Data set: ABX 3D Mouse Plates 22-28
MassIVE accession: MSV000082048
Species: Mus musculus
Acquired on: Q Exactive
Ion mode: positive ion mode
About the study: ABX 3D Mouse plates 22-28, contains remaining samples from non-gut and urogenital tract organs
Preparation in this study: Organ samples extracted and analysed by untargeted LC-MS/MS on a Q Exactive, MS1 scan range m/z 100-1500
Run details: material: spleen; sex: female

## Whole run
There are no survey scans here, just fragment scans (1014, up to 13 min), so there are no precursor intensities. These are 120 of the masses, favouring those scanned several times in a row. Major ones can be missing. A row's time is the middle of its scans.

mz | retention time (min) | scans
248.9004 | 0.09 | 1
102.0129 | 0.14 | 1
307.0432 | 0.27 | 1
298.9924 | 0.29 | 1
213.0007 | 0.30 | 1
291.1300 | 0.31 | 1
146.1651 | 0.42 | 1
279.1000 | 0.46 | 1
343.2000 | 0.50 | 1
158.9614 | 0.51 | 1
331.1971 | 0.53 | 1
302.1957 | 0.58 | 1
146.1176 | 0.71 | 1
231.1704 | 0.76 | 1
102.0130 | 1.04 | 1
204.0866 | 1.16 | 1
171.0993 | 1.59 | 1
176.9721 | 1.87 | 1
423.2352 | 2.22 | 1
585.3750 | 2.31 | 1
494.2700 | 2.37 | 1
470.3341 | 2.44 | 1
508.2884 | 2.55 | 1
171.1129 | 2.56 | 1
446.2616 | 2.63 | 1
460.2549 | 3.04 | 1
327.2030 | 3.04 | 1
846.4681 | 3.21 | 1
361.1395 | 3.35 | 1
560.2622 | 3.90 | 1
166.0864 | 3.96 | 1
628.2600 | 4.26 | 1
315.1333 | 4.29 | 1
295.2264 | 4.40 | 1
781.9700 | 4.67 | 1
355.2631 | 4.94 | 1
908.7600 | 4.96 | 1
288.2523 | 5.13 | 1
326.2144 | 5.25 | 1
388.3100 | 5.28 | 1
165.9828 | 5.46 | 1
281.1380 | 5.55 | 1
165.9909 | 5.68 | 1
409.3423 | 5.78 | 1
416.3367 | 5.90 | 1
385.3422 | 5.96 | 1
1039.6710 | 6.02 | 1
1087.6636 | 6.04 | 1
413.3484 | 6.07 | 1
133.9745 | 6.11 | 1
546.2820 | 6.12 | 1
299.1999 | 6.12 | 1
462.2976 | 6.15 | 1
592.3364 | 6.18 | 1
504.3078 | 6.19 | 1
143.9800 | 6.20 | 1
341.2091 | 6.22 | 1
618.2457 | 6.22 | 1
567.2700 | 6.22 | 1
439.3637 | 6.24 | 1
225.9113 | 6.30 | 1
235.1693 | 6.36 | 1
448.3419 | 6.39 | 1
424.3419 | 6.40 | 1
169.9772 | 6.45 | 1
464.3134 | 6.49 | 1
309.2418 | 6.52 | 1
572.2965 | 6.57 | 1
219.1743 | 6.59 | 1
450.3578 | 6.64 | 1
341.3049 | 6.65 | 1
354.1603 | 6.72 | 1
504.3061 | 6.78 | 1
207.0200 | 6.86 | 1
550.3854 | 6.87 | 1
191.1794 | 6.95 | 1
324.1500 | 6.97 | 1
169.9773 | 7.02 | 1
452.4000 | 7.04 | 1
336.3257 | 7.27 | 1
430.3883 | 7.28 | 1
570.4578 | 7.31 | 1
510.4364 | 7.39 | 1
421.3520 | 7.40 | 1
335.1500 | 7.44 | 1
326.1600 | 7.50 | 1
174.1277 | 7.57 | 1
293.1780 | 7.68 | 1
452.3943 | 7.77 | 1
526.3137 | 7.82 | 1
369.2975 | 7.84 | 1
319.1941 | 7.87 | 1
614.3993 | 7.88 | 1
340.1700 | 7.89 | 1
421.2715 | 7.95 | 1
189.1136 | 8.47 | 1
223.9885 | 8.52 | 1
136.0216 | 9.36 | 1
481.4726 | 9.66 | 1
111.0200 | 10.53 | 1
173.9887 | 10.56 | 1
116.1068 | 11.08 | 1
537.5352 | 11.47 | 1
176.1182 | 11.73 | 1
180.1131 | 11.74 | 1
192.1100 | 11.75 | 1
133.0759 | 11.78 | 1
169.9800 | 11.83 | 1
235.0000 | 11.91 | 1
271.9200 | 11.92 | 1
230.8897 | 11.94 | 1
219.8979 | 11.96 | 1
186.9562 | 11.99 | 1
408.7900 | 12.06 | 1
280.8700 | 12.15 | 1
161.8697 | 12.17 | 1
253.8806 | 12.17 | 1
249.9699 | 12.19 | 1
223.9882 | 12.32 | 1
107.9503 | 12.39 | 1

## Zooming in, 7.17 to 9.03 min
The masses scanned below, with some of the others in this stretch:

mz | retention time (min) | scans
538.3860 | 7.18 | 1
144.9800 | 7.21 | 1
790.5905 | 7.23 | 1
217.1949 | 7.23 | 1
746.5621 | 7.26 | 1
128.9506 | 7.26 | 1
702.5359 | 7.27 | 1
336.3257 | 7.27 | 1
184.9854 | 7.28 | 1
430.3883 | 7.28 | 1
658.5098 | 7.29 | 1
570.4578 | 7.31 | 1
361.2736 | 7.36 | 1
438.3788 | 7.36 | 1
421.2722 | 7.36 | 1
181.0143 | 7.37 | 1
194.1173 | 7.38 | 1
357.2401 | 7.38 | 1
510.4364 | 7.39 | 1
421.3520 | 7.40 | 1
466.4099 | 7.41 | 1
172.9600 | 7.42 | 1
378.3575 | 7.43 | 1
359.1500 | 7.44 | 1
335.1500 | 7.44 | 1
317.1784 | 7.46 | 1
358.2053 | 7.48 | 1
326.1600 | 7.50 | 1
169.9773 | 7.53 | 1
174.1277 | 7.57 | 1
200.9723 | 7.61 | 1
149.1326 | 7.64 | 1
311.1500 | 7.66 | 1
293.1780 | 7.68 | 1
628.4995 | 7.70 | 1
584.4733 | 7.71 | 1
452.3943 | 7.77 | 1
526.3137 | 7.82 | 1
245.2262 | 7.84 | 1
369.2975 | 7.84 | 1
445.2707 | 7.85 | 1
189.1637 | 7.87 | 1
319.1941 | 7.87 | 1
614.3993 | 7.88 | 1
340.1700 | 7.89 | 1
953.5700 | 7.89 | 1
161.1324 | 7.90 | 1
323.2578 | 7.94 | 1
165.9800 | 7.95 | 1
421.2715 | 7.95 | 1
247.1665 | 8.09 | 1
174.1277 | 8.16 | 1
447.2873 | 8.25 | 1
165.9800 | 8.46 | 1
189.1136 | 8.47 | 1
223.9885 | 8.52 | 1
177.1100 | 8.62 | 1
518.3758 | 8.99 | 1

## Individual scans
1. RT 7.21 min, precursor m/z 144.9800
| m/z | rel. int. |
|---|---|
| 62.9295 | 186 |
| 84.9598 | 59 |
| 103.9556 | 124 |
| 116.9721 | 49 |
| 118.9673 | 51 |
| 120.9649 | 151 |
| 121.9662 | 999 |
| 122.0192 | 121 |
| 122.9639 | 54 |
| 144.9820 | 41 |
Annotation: Likely inorganic or metal-containing ion.

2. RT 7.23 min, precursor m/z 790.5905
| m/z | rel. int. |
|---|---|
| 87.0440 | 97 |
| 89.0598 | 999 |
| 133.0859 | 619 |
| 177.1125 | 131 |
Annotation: Tentative composition C39H84NO14+.
Annotated peaks:
  87.0440 C4H7O2+
  89.0598 C4H9O2+
  133.0859 C6H13O3+
  177.1125 C8H17O4+
Possible structures for C39H80O14 [M+NH4]+ (probability):
  CCCCCCCCCCCCCOCCOCCOCCOCCOCCOCCOCCOCCOCCOCCOCCOCCOCCO (0.47)
  not listed (0.53)

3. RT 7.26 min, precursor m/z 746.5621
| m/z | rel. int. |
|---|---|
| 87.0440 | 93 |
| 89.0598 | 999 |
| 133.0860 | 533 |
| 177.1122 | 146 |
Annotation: Likely formula C37H76O13 ([M+NH4]+, ion C37H80NO13+). Class: Organooxygen compounds.
Annotated peaks:
  87.0440 C4H7O2+
  89.0598 C4H9O2+
  133.0860 C6H13O3+
  177.1122 C8H17O4+
Possible structures for C37H76O13 [M+NH4]+ (probability):
  CCCCCCCCCCCCCOCCOCCOCCOCCOCCOCCOCCOCCOCCOCCOCCOCCO (0.46)
  CC(C)CCCCCCCCCCOCCOCCOCCOCCOCCOCCOCCOCCOCCOCCOCCOCCO (0.04)
  not listed (0.50)

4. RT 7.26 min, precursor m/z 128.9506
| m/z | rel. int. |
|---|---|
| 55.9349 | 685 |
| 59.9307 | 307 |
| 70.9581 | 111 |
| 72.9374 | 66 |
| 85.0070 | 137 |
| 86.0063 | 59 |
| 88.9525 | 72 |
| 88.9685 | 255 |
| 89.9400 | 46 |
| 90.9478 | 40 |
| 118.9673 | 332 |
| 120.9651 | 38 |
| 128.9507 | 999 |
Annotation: Likely inorganic or metal-containing ion.

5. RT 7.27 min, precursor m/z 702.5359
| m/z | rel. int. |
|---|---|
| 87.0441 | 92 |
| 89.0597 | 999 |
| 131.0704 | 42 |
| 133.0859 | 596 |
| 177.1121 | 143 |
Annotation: Tentative composition C35H76NO12+.
Annotated peaks:
  87.0441 C4H7O2+
  89.0597 C4H9O2+
  131.0704 C6H11O3+
  133.0859 C6H13O3+
  177.1121 C8H17O4+
Possible structures for C35H72O12 [M+NH4]+ (probability):
  CCCCCCCCCCCCCOCCOCCOCCOCCOCCOCCOCCOCCOCCOCCOCCO (0.41)
  not listed (0.59)

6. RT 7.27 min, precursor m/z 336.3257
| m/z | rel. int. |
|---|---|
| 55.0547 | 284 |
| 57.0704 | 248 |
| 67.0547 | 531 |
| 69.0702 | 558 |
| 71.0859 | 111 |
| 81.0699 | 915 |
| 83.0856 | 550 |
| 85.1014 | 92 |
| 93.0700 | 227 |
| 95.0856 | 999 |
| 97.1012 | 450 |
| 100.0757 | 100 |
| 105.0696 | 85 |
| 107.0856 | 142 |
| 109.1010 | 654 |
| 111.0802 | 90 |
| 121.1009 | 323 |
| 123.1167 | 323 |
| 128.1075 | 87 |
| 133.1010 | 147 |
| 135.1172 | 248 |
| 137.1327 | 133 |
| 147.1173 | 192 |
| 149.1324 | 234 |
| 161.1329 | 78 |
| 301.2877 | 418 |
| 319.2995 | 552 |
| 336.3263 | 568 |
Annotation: Tentatively the lipid FA 22:2 amide (C22H41NO, [M+H]+).
Annotated peaks:
  55.0547 C4H7+
  57.0704 C4H9+
  67.0547 C5H7+
  69.0702 C5H9+
  71.0859 C5H11+
  81.0699 C6H9+
  83.0856 C6H11+
  85.1014 C6H13+
  93.0700 C7H9+
  95.0856 C7H11+
  97.1012 C7H13+
  100.0757 C5H10NO+
  105.0696 C8H9+
  107.0856 C8H11+
  109.1010 C8H13+
  111.0802 C7H11O+
  121.1009 C9H13+
  123.1167 C9H15+
  128.1075 C7H14NO+
  133.1010 C10H13+
  135.1172 C10H15+
  137.1327 C10H17+
  147.1173 C11H15+
  149.1324 C11H17+
  161.1329 C12H17+
  319.2995 C22H39O+
  336.3263 C22H42NO+ (precursor)

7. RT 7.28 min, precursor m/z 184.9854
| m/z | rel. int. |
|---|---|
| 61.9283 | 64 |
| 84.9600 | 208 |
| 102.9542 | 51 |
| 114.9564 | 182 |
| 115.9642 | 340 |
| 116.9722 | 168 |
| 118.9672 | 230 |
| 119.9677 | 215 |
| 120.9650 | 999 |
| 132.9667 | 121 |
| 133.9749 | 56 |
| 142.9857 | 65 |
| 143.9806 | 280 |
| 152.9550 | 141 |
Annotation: Likely inorganic or metal-containing ion.

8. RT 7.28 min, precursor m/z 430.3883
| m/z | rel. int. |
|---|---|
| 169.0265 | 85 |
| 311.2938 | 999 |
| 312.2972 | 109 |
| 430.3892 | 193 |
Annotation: Tentative composition C25H52NO4+.
Annotated peaks:
  311.2938 C20H39O2+
  430.3892 C25H52NO4+ (precursor)
Possible structures for C25H52NO4 [M]+ (probability):
  bis(2-hydroxyethyl)-methyl-(2-octadecanoyloxyethyl)azanium, CCCCCCCCCCCCCCCCCC(=O)OCC[N+](C)(CCO)CCO (0.45)
  not listed (0.55)

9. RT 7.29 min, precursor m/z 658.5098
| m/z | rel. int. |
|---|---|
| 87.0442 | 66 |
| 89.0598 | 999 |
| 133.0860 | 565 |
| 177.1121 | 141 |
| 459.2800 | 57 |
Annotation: Likely formula C33H68O11 ([M+NH4]+, ion C33H72NO11+). Class: Organooxygen compounds.
Annotated peaks:
  87.0442 C4H7O2+
  89.0598 C4H9O2+
  133.0860 C6H13O3+
  177.1121 C8H17O4+
  459.2800 C20H43O11+
Possible structures for C33H68O11 [M+NH4]+ (probability):
  C13-Alcohol-10-ethoxylate, CCCCCCCCCCCCCOCCOCCOCCOCCOCCOCCOCCOCCOCCOCCO (0.23)
  CCCCCCCCCCCC(C)OCCOCCOCCOCCOCCOCCOCCOCCOCCOCCO (0.20)
  CC(C)CCCCCCCCCCOCCOCCOCCOCCOCCOCCOCCOCCOCCOCCO (0.05)
  not listed (0.52)

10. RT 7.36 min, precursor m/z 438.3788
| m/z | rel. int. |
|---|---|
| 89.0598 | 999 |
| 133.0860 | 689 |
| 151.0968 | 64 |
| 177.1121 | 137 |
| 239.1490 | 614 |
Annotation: Likely formula C23H48O6 ([M+NH4]+, ion C23H52NO6+). Class: Organooxygen compounds.
Annotated peaks:
  151.0968 C6H15O4+
  239.1490 C10H23O6+
Possible structures for C23H48O6 [M+NH4]+ (probability):
  2-[2-[2-[2-(2-tridecoxyethoxy)ethoxy]ethoxy]ethoxy]ethanol, CCCCCCCCCCCCCOCCOCCOCCOCCOCCO (0.13)
  CCCCCCCCCCCC(C)OCCOCCOCCOCCOCCO (in silico) (0.08)
  CCCCCCCC(CCCCC)OCCOCCOCCOCCOCCO (0.03)
  not listed (0.76)

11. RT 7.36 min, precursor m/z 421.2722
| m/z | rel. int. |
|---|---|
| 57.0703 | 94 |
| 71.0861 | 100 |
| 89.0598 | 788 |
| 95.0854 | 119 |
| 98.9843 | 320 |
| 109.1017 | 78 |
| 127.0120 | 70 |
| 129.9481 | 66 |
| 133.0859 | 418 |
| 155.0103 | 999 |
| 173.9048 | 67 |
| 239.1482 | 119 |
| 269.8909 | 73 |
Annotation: Low-mass fragments fit 133.0859 C6H13O3+, 109.1017 C8H13+, 95.0854 C7H11+, 89.0598 C4H9O2+, 71.0861 C5H11+, 57.0703 C4H9+. Tentative formulas, best first: C21H42O6P+ 0.32.

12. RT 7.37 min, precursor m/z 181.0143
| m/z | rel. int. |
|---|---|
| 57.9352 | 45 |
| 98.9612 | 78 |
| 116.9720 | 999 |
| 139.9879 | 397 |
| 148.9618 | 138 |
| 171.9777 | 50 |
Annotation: Likely inorganic or metal-containing ion.

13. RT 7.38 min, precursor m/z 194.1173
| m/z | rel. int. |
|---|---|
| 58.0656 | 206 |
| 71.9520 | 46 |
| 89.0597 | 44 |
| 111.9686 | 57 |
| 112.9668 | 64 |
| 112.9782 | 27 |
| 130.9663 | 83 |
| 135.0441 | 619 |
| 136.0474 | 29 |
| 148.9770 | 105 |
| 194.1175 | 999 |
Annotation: The ion is C11H16NO2+. This scan alone may not settle the call.
Annotated peaks:
  58.0656 C3H8N+
  135.0441 C8H7O2+
  194.1175 C11H16NO2+ (precursor)
Possible structures for C11H16NO2 [M]+ (probability):
  (4-carboxyphenyl)methyl-trimethylazanium, C[N+](C)(C)Cc1ccc(C(=O)O)cc1 (0.47)
  not listed (0.53)

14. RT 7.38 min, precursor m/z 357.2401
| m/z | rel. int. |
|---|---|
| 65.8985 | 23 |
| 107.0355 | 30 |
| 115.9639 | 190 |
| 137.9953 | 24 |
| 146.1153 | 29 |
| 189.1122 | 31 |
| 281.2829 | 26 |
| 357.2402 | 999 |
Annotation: The ion is C21H34NaO3+. This ion alone may not settle the call.

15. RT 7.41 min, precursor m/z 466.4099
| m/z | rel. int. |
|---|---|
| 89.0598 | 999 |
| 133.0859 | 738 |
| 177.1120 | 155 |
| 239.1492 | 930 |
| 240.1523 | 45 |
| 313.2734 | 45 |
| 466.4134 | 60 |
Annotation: Likely formula C25H52O6 ([M+NH4]+, ion C25H56NO6+).
Annotated peaks:
  239.1492 C10H23O6+
  466.4134 C25H56NO6+ (precursor)
Possible structures for C25H52O6 [M+NH4]+ (probability):
  CCCCCCCCCCCCCCCOCCOCCOCCOCCOCCO (0.29)
  CCCCCCCCCCCCCC(C)OCCOCCOCCOCCOCCO (in silico) (0.06)
  not listed (0.65)

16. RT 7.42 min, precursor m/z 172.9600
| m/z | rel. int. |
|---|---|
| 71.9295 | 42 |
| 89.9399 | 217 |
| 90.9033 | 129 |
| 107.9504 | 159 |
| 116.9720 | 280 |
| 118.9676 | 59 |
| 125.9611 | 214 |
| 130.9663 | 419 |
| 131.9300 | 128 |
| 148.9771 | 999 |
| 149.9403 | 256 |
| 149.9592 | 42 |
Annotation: Likely inorganic or metal-containing ion.

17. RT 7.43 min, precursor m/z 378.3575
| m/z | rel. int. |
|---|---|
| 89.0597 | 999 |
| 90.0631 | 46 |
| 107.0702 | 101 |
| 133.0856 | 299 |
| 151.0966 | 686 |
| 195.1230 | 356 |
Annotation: Tentative composition C21H48NO4+.
Annotated peaks:
  107.0702 C4H11O3+
  151.0966 C6H15O4+
Possible structures for C21H44O4 [M+NH4]+ (probability):
  2-[2-(2-pentadecoxyethoxy)ethoxy]ethanol, CCCCCCCCCCCCCCCOCCOCCOCCO (0.47)
  not listed (0.53)

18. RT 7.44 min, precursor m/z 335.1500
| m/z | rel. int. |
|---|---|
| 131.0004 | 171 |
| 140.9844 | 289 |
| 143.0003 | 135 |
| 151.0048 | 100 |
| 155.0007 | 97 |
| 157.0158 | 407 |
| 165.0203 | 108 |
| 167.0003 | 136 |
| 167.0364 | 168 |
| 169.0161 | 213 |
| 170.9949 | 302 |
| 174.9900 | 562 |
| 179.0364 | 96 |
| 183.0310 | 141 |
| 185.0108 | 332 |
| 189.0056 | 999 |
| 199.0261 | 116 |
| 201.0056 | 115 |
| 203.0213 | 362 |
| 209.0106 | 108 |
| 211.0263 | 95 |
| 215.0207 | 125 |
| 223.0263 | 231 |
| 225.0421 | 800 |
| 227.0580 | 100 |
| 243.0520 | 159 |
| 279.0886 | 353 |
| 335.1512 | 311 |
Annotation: Probably not a sample metabolite as such: nickel adduct ion, NiC16H27N3O+.

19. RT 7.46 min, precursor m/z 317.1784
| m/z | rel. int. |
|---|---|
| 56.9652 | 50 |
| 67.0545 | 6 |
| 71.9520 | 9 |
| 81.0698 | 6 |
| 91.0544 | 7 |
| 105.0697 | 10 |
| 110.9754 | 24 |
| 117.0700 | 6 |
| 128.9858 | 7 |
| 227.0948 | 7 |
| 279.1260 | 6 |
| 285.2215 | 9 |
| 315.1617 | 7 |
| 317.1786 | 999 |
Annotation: Low-mass fragments fit 117.0700 C9H9+, 105.0697 C8H9+, 91.0544 C7H7+, 81.0698 C6H9+, 67.0545 C5H7+.

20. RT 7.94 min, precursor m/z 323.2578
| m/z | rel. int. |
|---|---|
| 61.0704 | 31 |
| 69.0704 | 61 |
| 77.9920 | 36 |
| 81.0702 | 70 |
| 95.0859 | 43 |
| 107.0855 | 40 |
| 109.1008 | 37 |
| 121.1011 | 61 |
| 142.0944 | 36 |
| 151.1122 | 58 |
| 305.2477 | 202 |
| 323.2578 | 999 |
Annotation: Tentatively CCCc1oc(CCCCCCCCCCC(=O)O)c(C)c1C or a related isomer (C20H34O3, [M+H]+).
Annotated peaks:
  69.0704 C5H9+
  81.0702 C6H9+
  95.0859 C7H11+
  107.0855 C8H11+
  109.1008 C8H13+
  121.1011 C9H13+
  151.1122 C10H15O+
  305.2477 C20H33O2+
  323.2578 C20H35O3+ (precursor)

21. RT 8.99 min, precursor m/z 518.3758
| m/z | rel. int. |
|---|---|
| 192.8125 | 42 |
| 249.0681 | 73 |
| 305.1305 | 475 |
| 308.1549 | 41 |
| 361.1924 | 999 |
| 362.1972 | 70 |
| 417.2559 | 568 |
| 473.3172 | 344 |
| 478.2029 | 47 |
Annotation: Mass differences fit C2H7N to 473.3172. Tentative formulas, best first: C31H53NO3P+ 0.20.

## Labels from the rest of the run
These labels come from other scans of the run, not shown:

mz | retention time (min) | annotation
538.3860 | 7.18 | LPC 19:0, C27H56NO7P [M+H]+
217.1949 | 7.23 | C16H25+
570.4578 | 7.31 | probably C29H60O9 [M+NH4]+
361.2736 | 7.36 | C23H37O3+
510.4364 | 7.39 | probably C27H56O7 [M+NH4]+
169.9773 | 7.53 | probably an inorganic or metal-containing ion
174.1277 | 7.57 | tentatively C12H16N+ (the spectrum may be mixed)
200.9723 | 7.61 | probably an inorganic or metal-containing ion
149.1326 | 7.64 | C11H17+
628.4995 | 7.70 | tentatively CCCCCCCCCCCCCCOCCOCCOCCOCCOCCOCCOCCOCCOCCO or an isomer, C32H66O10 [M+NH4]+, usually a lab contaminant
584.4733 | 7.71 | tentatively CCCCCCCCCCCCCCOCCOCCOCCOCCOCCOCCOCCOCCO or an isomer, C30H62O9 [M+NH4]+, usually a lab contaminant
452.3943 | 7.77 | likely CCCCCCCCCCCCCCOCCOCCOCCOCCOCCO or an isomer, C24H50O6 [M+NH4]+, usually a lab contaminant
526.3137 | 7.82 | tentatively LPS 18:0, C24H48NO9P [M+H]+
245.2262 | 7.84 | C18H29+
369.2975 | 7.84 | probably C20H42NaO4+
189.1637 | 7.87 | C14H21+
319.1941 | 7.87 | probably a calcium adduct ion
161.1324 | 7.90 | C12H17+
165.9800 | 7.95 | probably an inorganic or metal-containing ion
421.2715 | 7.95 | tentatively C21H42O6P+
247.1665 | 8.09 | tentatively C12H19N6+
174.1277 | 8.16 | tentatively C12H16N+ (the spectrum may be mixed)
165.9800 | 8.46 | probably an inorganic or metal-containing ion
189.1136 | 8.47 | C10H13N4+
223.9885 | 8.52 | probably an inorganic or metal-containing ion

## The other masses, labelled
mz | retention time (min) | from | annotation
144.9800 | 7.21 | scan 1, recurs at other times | probably an inorganic or metal-containing ion (perhaps background, or a peak's tail)
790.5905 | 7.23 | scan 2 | tentatively C39H84NO14+
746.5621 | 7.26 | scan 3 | probably C37H76O13 [M+NH4]+
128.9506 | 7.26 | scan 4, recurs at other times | probably an inorganic or metal-containing ion (perhaps background, or a peak's tail)
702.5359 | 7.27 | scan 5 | tentatively C35H76NO12+
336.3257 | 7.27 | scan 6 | tentatively FA 22:2 amide, C22H41NO [M+H]+, usually a lab contaminant
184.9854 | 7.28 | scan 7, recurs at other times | probably an inorganic or metal-containing ion (perhaps background, or a peak's tail)
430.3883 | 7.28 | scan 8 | tentatively C25H52NO4+
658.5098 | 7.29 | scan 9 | probably C33H68O11 [M+NH4]+
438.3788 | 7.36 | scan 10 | probably C23H48O6 [M+NH4]+
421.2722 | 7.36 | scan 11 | unlabelled
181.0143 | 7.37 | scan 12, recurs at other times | probably an inorganic or metal-containing ion (perhaps background, or a peak's tail)
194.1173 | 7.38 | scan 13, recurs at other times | probably C11H16NO2+ (perhaps background, or a peak's tail)
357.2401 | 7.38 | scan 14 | probably C21H34NaO3+
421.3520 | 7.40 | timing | probably [M+H]+ of the molecule that gives 438.3788 (C23H48O6)
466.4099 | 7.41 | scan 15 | probably C25H52O6 [M+NH4]+
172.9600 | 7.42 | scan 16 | probably an inorganic or metal-containing ion
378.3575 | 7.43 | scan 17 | tentatively C21H48NO4+
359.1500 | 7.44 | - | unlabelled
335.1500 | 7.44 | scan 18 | probably a nickel adduct ion
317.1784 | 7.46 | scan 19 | unlabelled
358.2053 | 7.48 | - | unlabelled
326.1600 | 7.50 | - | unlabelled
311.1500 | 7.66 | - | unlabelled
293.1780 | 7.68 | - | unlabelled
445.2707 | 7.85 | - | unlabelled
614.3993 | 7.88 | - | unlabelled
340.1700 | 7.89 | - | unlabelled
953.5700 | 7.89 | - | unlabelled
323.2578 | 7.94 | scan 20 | tentatively CCCc1oc(CCCCCCCCCCC(=O)O)c(C)c1C or an isomer, C20H34O3 [M+H]+
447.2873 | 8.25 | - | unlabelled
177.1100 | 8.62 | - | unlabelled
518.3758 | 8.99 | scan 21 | unlabelled

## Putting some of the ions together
- At 7.36 min, 2 masses probably come from one molecule, C23H48O6: 438.3788 [M+NH4]+ and 421.3520 [M+H]+.